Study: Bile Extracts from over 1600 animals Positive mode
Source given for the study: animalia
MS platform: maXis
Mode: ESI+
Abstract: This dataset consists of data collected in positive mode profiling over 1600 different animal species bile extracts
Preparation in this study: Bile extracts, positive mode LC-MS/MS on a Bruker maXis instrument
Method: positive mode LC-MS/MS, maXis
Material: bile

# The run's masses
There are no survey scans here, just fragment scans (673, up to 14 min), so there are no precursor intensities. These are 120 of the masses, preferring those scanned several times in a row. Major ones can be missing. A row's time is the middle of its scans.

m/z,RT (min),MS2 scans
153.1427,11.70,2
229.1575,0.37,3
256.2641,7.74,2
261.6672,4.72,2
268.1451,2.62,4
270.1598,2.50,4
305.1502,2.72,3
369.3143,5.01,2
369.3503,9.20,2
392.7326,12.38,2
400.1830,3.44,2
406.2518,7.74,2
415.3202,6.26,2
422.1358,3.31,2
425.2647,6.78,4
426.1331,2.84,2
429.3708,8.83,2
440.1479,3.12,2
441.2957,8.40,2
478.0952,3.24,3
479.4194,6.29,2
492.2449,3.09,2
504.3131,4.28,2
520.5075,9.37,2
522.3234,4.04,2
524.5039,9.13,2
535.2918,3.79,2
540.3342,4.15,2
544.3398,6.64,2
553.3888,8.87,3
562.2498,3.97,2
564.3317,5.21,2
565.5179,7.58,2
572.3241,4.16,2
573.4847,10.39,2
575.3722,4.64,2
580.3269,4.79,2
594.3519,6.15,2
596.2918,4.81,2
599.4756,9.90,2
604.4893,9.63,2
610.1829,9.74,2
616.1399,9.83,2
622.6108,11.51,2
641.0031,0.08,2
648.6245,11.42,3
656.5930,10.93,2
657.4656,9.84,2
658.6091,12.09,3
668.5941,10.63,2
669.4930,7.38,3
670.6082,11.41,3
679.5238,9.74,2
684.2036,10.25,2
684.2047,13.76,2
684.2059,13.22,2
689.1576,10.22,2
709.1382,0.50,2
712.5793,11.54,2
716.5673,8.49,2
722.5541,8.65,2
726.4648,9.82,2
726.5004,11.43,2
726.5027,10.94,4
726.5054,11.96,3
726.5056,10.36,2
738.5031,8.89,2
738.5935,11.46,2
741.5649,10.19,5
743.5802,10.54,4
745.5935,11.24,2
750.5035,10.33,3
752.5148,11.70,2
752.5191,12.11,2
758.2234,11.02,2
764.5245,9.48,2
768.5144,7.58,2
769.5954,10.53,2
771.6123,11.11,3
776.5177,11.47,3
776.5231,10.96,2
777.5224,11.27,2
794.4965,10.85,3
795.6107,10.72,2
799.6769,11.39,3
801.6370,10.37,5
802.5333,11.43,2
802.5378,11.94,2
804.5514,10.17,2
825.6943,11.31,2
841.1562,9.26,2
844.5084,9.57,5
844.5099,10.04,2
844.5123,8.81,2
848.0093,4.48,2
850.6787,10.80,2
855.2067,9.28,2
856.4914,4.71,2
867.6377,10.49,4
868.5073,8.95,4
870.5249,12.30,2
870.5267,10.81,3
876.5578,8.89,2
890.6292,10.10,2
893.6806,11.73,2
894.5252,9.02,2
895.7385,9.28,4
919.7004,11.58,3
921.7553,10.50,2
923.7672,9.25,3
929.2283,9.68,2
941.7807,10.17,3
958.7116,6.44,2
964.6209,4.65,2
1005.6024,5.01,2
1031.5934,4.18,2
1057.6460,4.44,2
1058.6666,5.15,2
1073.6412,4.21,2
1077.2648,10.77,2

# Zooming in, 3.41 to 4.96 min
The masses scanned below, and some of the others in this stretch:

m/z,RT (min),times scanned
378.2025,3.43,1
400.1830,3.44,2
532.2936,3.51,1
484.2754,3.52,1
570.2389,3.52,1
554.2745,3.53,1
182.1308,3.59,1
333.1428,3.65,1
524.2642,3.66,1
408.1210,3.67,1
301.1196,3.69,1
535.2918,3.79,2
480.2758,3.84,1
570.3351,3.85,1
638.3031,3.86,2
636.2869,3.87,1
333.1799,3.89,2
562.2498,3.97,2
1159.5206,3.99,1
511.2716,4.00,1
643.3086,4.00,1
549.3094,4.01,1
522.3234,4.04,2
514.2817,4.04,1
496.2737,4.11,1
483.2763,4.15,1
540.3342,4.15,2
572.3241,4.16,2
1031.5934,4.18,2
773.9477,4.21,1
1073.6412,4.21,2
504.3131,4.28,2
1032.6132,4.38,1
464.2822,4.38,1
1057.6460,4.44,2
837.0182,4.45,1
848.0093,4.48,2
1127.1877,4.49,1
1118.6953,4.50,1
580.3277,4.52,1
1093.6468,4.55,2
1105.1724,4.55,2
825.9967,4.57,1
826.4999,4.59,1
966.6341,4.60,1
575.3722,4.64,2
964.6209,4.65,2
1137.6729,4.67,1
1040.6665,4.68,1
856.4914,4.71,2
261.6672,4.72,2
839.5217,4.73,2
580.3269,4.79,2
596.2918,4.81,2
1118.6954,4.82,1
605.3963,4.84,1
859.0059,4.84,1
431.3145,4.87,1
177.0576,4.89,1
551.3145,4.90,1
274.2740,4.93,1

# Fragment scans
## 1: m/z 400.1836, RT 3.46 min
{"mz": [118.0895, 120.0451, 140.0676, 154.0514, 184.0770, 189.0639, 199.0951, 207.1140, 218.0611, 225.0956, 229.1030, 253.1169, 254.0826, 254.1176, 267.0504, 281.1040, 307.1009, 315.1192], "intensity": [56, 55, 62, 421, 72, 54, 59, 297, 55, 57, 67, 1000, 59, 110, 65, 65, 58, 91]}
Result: Tentative composition C24H27NNaO3+. Another ion of the same compound would help confirm this. Some main peaks are unassigned, so the spectrum may be mixed.

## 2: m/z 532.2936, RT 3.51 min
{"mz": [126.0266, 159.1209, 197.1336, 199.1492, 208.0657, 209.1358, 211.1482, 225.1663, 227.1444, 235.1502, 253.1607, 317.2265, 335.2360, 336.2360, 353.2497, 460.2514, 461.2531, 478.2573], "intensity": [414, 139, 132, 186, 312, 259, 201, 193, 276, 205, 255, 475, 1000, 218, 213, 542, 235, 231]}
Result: C26H46NO8S+; most likely C26H45NO8S as [M+H]+. No structure assigned. Estimated probability 0.98. Class: Steroids and steroid derivatives.
Peak assignments:
159.1209 C9H19S+
209.1358 C13H21S+
211.1482 C16H19+
225.1663 C14H25S+
235.1502 C15H23S+
335.2360 C24H31O+
460.2514 C26H38NO4S+
Structure candidates for C26H45NO8S [M+H]+, most likely first:
0.04 CC(CCC(=O)NCCS(=O)(=O)O)C1CCC2(O)C3C(O)CC4CC(O)CC(O)C4(C)C3CCC12C
0.03 CC(CCC(=O)NCCS(=O)(=O)O)C1CCC2C3C(O)C(O)C4CC(O)CCC4(C)C3CC(O)C12C (in silico)
0.03 CC(CCC(=O)NCCS(=O)(=O)O)C1CCC2C3C(O)CC4CC(O)CC(O)C4(C)C3CC(O)C12C (in silico)
0.90 not listed

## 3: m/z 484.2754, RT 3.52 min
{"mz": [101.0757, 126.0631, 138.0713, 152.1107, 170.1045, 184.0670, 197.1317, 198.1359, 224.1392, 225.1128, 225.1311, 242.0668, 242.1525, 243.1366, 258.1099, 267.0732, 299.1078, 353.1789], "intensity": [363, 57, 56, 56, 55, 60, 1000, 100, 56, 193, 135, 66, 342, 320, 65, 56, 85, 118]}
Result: Tentative composition C22H38N5O7+. Estimated probability 0.52.
Peak assignments:
197.1317 C15H17+
224.1392 C11H18N3O2+
242.1525 C16H20NO+
243.1366 C16H19O2+
267.0732 C10H11N4O5+
353.1789 C16H25N4O5+ (C6H13NO2 lost)

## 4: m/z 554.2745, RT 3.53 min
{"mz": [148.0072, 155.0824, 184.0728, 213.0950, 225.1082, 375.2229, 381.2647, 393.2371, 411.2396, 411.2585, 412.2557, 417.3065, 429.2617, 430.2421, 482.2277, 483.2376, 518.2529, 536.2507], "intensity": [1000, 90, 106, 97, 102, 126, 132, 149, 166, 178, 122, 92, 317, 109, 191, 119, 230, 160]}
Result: Comes out with scan 2, and the two masses fit one molecule, C26H45NO8S, as [M+H]+ there and [M+Na]+ here. The ion is then C26H45NNaO8S+.
Peak assignments:
148.0072 C4H6NO3S+
225.1082 C10H18NaO4+

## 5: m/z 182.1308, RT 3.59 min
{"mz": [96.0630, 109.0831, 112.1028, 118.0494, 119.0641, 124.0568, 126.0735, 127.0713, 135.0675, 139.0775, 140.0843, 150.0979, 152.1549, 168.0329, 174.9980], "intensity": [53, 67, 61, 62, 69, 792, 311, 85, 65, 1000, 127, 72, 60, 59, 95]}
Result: Losses from the precursor: C3H6 to 140.0843.

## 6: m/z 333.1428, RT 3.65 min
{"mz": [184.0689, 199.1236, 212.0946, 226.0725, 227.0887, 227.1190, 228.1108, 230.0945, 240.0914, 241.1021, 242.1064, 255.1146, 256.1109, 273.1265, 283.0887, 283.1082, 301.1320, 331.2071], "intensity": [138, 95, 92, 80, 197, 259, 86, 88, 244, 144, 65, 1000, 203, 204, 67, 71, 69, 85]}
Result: Tentative composition C17H21N2O5+. Another ion of the same compound would help confirm this. Estimated probability 0.79.
Peak assignments:
199.1236 C13H15N2+ (C4H6O5 lost)
226.0725 C10H12NO5+ (C7H9N lost)
227.1190 C14H15N2O+ (C3H6O4 lost)
255.1146 C15H15N2O2+ (C2H6O3 lost)
283.1082 C16H15N2O3+

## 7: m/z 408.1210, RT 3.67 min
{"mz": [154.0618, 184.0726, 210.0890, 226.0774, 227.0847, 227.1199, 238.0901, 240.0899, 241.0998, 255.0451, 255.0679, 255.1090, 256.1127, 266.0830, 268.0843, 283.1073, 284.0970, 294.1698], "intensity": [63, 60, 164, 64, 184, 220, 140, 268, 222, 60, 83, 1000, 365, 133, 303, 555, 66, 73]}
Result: C18H22N3O6S+; most likely C18H21N3O6S as [M+H]+. No structure assigned. Estimated probability 0.77.
Peak assignments:
154.0618 C6H8N3O2+
227.0847 C10H15N2O2S+ (C8H7NO4 lost)
238.0901 C12H16NO2S+ (C6H6N2O4 lost)
241.0998 C11H17N2O2S+ (C7H5NO4 lost)
255.0679 C12H15O4S+ (C6H7N3O2 lost)
283.1073 C16H15N2O3+ (C2H7NO3S lost)

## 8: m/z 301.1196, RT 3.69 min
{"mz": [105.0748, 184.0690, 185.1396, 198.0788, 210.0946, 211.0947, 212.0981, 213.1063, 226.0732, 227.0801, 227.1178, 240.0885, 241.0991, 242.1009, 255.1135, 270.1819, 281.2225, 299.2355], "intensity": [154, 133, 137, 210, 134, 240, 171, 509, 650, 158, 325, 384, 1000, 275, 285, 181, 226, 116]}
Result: C16H17N2O4+; most likely C16H16N2O4 as [M+H]+. No structure assigned. This scan alone may not settle the call. Estimated probability 0.74.
Peak assignments:
227.0801 C13H11N2O2+ (C3H6O2 lost)
227.1178 C14H15N2O+ (C2H2O3 lost)
241.0991 C14H13N2O2+ (C2H4O2 lost)
255.1135 C15H15N2O2+ (CH2O2 lost)
Structure candidates for C16H16N2O4 [M+H]+, most likely first:
0.19 C=CC1=C(C)C(=CC2=NC(=O)C(CCC(=O)O)=C2C)NC1=O
0.05 CCC1(O)C(=O)OCc2c1cc1n(c2=O)CC2=CCCN=C21
0.05 CCC1=C2Cn3c(cc4c(c3=O)COC(=O)C4O)C2=NCC1
0.71 not listed

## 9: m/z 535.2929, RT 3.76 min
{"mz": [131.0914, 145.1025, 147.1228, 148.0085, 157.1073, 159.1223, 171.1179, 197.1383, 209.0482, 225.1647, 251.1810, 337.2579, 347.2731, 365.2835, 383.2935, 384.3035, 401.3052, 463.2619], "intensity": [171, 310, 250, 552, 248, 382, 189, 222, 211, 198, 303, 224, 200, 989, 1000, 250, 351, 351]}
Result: C26H47O9S+; most likely C26H46O9S as [M+H]+. No structure assigned. Estimated probability 0.87. Class: Steroids and steroid derivatives. This scan alone may not settle the call.
Peak assignments:
171.1179 C13H15+
209.0482 C7H13O5S+
347.2731 C23H39S+ (C3H8O9 lost)
365.2835 C23H41OS+ (C3H6O8 lost)
383.2935 C23H43O2S+ (C3H4O7 lost)
401.3052 C23H45O3S+ (C3H2O6 lost)

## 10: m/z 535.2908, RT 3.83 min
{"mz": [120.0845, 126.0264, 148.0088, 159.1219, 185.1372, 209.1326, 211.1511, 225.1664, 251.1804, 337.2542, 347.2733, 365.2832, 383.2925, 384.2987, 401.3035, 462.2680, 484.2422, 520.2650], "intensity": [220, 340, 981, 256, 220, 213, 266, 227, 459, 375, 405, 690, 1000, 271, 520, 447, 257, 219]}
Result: C26H47O9S+; most likely C26H46O9S as [M+H]+. No structure assigned. This scan alone may not settle the call. Estimated probability 0.89.
Peak assignments:
185.1372 C11H21S+
209.1326 C16H17+
211.1511 C13H23S+
225.1664 C14H25S+
347.2733 C23H39S+ (C3H8O9 lost)
365.2832 C23H41OS+ (C3H6O8 lost)
Structure candidates for C26H46O9S [M+H]+, most likely first:
0.17 CC(CCC(O)C(CO)OS(=O)(=O)O)C1CCC2C3C(O)CC4CC(O)CCC4(C)C3CC(O)C12C
0.83 not listed

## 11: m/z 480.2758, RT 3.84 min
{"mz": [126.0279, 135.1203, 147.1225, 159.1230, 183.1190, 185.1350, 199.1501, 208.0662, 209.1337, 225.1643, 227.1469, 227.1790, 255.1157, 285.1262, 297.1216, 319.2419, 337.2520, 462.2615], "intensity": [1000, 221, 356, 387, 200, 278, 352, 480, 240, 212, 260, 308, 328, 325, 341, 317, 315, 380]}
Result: Ion formula C26H42NO5S+; adduct and structure open. Estimated probability 0.95. Class: Steroids and steroid derivatives.
Peak assignments:
183.1190 C11H19S+
185.1350 C11H21S+
199.1501 C12H23S+
225.1643 C17H21+
227.1469 C13H23OS+
227.1790 C17H23+
255.1157 C20H15+
337.2520 C24H33O+

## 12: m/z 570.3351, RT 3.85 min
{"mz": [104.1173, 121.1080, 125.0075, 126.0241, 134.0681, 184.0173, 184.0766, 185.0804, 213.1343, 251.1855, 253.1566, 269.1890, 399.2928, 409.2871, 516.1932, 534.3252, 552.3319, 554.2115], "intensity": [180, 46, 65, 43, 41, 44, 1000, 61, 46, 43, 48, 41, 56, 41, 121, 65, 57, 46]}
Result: A weak lead: LPC 18:1;O3, C26H52NO10P, [M+H]+. This scan alone may not settle the call. Estimated probability 0.88.
Peak assignments:
184.0173 C7H7NO3P+
251.1855 C12H27O5+
409.2871 C24H42O3P+
552.3319 C26H51NO9P+ (H2O lost)

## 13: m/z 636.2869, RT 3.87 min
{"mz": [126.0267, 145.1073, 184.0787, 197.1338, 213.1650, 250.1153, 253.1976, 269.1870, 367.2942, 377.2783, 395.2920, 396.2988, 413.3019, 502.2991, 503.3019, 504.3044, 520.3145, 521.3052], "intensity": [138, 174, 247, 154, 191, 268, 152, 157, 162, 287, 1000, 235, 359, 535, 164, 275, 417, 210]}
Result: Tentative composition C29H50NO10S2+. Another ion of the same compound would help confirm this. Estimated probability 0.66.
Peak assignments:
253.1976 C16H29S+
269.1870 C19H25O+
395.2920 C27H39O2+
396.2988 C19H42NO7+
413.3019 C27H41O3+
521.3052 C29H45O8+

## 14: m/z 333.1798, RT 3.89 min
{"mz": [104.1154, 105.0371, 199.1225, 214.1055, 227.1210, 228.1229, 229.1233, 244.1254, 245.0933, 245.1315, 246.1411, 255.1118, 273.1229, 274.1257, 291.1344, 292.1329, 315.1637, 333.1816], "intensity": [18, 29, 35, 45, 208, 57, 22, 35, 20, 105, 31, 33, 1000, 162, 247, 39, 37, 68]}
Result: C18H25N2O4+; most likely C18H24N2O4 as [M+H]+. No structure assigned. Estimated probability 0.95.
Peak assignments:
214.1055 C10H16NO4+ (C8H9N lost)
273.1229 C15H17N2O3+ (C3H8O lost)
291.1344 C15H19N2O4+ (C3H6 lost)
333.1816 precursor

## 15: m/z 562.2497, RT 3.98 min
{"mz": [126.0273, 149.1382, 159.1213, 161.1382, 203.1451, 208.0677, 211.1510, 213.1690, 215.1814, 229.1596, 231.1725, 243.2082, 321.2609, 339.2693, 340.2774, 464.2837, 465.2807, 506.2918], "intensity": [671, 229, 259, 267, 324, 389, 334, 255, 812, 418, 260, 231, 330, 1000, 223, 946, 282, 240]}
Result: C26H44NO8S2+; most likely C26H45NO9S2 as [M+H-H2O]+. No structure assigned. Estimated probability 0.90. Class: Steroids and steroid derivatives.
Peak assignments:
159.1213 C9H19S+
203.1451 C11H23OS+
211.1510 C13H23S+
215.1814 C13H27S+
231.1725 C16H23O+
243.2082 C18H27+
464.2837 C26H42NO4S+ (H2O4S lost)
465.2807 C26H41O7+ (H3NOS2 lost)

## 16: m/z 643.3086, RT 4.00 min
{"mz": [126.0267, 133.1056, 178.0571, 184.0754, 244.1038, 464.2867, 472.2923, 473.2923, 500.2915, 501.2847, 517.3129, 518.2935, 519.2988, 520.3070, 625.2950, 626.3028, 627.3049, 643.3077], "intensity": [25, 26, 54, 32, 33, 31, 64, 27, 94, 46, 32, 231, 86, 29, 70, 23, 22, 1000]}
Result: Losses from the precursor: H2O to 625.2950. Tentative formulas, best first: C34H44N4NaO7+, score 0.11.

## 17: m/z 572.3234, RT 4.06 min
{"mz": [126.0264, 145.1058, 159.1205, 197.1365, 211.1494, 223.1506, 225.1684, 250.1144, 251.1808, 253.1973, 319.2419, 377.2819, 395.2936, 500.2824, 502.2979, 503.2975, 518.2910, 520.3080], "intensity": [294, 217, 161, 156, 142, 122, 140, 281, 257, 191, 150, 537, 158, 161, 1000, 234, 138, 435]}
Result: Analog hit: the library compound | CC(CCC(O)C(C)C(=O)NCCS(=O)(=O)O)C1CCC2C3C(O)CC4CC(O)CCC4(C)C3CC(O)C12C | [M+H]+ | delta -2.0157 | -H2. Likely C29H49NO8S, observed as [M+H]+. The link is tentative.
Peak assignments:
145.1058 C8H17S+
159.1205 C9H19S+
223.1506 C14H23S+
225.1684 C14H25S+
253.1973 C16H29S+
319.2419 C21H35S+
377.2819 C27H37O+
500.2824 C29H42NO4S+
503.2975 C29H43O7+
518.2910 C29H44NO5S+ (3 H2O lost)

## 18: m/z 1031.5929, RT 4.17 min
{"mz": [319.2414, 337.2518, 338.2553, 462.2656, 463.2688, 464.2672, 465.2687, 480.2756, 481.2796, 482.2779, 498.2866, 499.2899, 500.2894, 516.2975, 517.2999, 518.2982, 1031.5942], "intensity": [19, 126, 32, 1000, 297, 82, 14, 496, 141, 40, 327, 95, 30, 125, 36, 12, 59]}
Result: Ion formula C52H91N2O14S2+; adduct and structure open. Estimated probability 1.00.

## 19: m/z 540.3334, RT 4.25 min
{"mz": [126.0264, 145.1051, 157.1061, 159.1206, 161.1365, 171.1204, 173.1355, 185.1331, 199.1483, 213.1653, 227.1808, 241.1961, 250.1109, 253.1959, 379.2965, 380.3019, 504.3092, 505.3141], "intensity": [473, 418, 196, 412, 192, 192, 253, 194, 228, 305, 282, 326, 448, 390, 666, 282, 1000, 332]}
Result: Ion formula C29H50NO6S+; adduct and structure open. Estimated probability 0.99. Class: Steroids and steroid derivatives.
Peak assignments:
145.1051 C8H17S+
159.1206 C9H19S+
161.1365 C9H21S+
171.1204 C10H19S+
173.1355 C10H21S+
185.1331 C14H17+
199.1483 C15H19+
250.1109 C10H20NO4S+
379.2965 C27H39O+
504.3092 C29H46NO4S+ (2 H2O lost)

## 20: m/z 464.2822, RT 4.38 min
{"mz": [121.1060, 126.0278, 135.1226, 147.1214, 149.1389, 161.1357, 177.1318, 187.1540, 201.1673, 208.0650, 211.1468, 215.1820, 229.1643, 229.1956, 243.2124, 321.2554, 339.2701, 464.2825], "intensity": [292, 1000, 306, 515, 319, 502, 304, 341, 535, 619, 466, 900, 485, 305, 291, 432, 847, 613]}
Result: Ion formula C26H42NO4S+; adduct and structure open. Estimated probability 0.92.
Peak assignments:
147.1214 C8H19S+
161.1357 C9H21S+
177.1318 C9H21OS+
201.1673 C12H25S+
208.0650 C7H14NO4S+
211.1468 C16H19+
215.1820 C13H27S+
229.1956 C17H25+
321.2554 C24H33+
464.2825 precursor

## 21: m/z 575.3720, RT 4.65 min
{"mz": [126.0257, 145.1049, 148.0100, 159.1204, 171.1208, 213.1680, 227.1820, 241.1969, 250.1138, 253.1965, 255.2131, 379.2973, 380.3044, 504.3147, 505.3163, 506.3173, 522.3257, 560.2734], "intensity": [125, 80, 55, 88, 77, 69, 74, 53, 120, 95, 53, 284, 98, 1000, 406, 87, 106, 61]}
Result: C29H55N2O7S+; most likely C29H51NO7S as [M+NH4]+. No structure assigned. Estimated probability 0.97. Class: Steroids and steroid derivatives.
Peak assignments:
145.1049 C8H17S+
159.1204 C9H19S+
171.1208 C10H19S+
213.1680 C13H25S+
227.1820 C14H27S+
255.2131 C16H31S+
504.3147 C29H46NO4S+
522.3257 C29H48NO5S+ (2 H2O + NH3 lost)
Structure candidates for C29H51NO7S [M+NH4]+, most likely first:
0.47 CC(CCCC(C)C1CCC2C3C(O)CC4CC(O)CCC4(C)C3CC(O)C12C)C(=O)NCCS(=O)(=O)O
0.53 not listed

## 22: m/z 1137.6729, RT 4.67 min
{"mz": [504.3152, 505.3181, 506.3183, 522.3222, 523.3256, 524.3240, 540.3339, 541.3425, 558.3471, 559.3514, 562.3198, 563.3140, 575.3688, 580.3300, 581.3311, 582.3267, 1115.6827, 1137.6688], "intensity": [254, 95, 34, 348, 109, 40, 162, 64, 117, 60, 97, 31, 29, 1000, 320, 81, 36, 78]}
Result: Comes out with scan 21, and the two masses fit one molecule, C29H51NO7S, as [M+NH4]+ there and [2M+Na]+ here. The ion is then C58H102N2NaO14S2+.

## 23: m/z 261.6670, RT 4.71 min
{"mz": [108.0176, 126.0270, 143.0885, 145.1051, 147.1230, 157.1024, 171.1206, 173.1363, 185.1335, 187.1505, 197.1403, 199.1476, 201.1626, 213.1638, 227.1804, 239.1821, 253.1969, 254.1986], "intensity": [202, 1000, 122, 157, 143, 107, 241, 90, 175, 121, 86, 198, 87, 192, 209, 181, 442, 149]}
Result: Not annotated.

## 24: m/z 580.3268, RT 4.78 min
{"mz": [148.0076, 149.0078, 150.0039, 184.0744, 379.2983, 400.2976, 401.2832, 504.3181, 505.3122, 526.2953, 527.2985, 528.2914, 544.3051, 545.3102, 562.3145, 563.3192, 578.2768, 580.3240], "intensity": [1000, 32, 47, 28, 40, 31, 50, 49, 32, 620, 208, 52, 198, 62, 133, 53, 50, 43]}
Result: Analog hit: (((3a,7a,14a)-3,7,14-trihydroxy-24-oxocholan-24-yl)amino)ethanesulfonic acid | CC(CCC(=O)NCCS(=O)(=O)O)C1CCC2(O)C3C(O)CC4CC(O)CCC4(C)C3CCC12C | [M+Na]+ | delta +42.0470 | +C3H6. Formula C29H51NO7S, [M+Na]+. The link is tentative.
Peak assignments:
148.0076 C4H6NO3S+
149.0078 C4H5O6+
150.0039 C3H4NO6+
528.2914 C25H47NNaO7S+ (C4H4 lost)
562.3145 C29H49NNaO6S+ (H2O lost)
580.3240 precursor

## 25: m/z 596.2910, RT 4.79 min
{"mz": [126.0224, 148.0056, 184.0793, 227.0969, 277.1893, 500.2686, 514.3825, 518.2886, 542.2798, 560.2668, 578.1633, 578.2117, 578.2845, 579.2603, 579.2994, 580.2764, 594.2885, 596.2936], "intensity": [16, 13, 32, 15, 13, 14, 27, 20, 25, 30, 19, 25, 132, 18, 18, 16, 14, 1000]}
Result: Losses from the precursor: H2O to 578.2845, 2 H2O to 560.2668.

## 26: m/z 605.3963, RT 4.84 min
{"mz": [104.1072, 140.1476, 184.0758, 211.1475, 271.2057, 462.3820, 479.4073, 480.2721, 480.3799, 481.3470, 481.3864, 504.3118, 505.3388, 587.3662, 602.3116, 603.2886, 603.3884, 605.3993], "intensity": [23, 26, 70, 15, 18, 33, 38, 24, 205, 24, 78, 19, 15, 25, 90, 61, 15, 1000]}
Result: Fragments with one fitting formula: 104.1072 C5H14NO+.

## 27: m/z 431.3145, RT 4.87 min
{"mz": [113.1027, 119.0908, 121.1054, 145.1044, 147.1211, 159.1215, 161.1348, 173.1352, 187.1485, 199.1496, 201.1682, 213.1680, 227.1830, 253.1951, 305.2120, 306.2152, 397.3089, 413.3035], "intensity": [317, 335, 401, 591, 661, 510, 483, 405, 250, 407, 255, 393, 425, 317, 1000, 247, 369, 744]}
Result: Ion formula C27H43O4+; adduct and structure open. Some main peaks are unassigned, so the spectrum may be mixed.

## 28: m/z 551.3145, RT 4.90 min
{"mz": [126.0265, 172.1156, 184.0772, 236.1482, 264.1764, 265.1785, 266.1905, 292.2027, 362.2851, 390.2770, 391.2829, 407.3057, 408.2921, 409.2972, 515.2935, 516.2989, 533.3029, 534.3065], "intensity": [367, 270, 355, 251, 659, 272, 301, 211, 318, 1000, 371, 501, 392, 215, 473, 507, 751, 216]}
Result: Losses from the precursor: H2O to 533.3029, 2 H2O to 515.2935. Tentative formulas, best first: C29H47N2O6S+, score 0.13; C32H43N2O6+, score 0.08.

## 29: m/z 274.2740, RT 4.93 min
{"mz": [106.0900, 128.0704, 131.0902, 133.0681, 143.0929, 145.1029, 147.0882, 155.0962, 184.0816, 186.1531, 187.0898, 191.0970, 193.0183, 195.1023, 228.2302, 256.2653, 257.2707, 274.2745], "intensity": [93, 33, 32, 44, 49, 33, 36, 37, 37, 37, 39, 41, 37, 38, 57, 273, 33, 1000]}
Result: Tentative composition C16H36NO2+.

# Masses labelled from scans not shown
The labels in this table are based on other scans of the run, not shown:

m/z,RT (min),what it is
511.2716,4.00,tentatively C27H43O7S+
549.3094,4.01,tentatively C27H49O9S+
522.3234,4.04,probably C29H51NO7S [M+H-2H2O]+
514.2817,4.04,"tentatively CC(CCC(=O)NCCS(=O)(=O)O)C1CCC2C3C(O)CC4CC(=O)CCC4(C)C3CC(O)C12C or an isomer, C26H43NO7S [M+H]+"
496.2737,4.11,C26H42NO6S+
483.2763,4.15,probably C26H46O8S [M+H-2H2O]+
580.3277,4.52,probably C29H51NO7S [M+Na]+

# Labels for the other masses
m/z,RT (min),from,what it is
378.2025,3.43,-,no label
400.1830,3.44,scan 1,tentatively C24H27NNaO3+ (the spectrum may be mixed)
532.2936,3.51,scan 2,probably C26H45NO8S [M+H]+
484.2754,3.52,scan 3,tentatively C22H38N5O7+
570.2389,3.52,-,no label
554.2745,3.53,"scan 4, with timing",probably [M+Na]+ of the molecule that gives 532.2936 (C26H45NO8S)
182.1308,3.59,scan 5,no label
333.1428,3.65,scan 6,tentatively C17H21N2O5+
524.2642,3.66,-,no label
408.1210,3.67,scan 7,probably C18H21N3O6S [M+H]+
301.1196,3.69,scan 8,probably C16H16N2O4 [M+H]+
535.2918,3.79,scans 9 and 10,probably C26H46O9S [M+H]+
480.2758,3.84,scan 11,C26H42NO5S+
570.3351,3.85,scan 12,"tentatively LPC 18:1;O3, C26H52NO10P [M+H]+"
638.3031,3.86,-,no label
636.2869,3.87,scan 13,tentatively C29H50NO10S2+
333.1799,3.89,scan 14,probably C18H24N2O4 [M+H]+
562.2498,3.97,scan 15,probably C26H45NO9S2 [M+H-H2O]+
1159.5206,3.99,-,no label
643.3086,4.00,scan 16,no label
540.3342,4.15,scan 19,C29H50NO6S+
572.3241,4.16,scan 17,probably C29H49NO8S [M+H]+
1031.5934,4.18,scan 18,C52H91N2O14S2+
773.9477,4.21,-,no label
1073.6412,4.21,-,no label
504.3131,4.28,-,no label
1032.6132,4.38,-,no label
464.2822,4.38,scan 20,C26H42NO4S+
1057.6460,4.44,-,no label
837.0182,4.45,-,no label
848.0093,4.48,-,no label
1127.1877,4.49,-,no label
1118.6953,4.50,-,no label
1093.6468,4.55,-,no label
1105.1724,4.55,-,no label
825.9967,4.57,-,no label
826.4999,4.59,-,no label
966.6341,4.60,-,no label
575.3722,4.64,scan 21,probably C29H51NO7S [M+NH4]+
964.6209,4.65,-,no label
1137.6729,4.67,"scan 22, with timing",probably [2M+Na]+ of the molecule that gives 575.3722 (C29H51NO7S)
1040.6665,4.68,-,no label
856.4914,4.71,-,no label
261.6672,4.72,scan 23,no label
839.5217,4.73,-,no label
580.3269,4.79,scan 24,probably C29H51NO7S [M+Na]+
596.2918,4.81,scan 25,no label
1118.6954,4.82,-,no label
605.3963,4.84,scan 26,no label
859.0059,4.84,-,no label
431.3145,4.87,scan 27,probably C27H43O4+ (the spectrum may be mixed)
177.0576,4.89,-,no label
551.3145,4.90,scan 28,no label
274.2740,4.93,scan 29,tentatively C16H36NO2+

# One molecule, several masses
- At 3.51 min, 2 masses probably come from one molecule, C26H45NO8S: 532.2936 [M+H]+ and 554.2745 [M+Na]+.
- At 4.64 min, 2 masses probably come from one molecule, C29H51NO7S: 575.3722 [M+NH4]+ and 1137.6729 [2M+Na]+.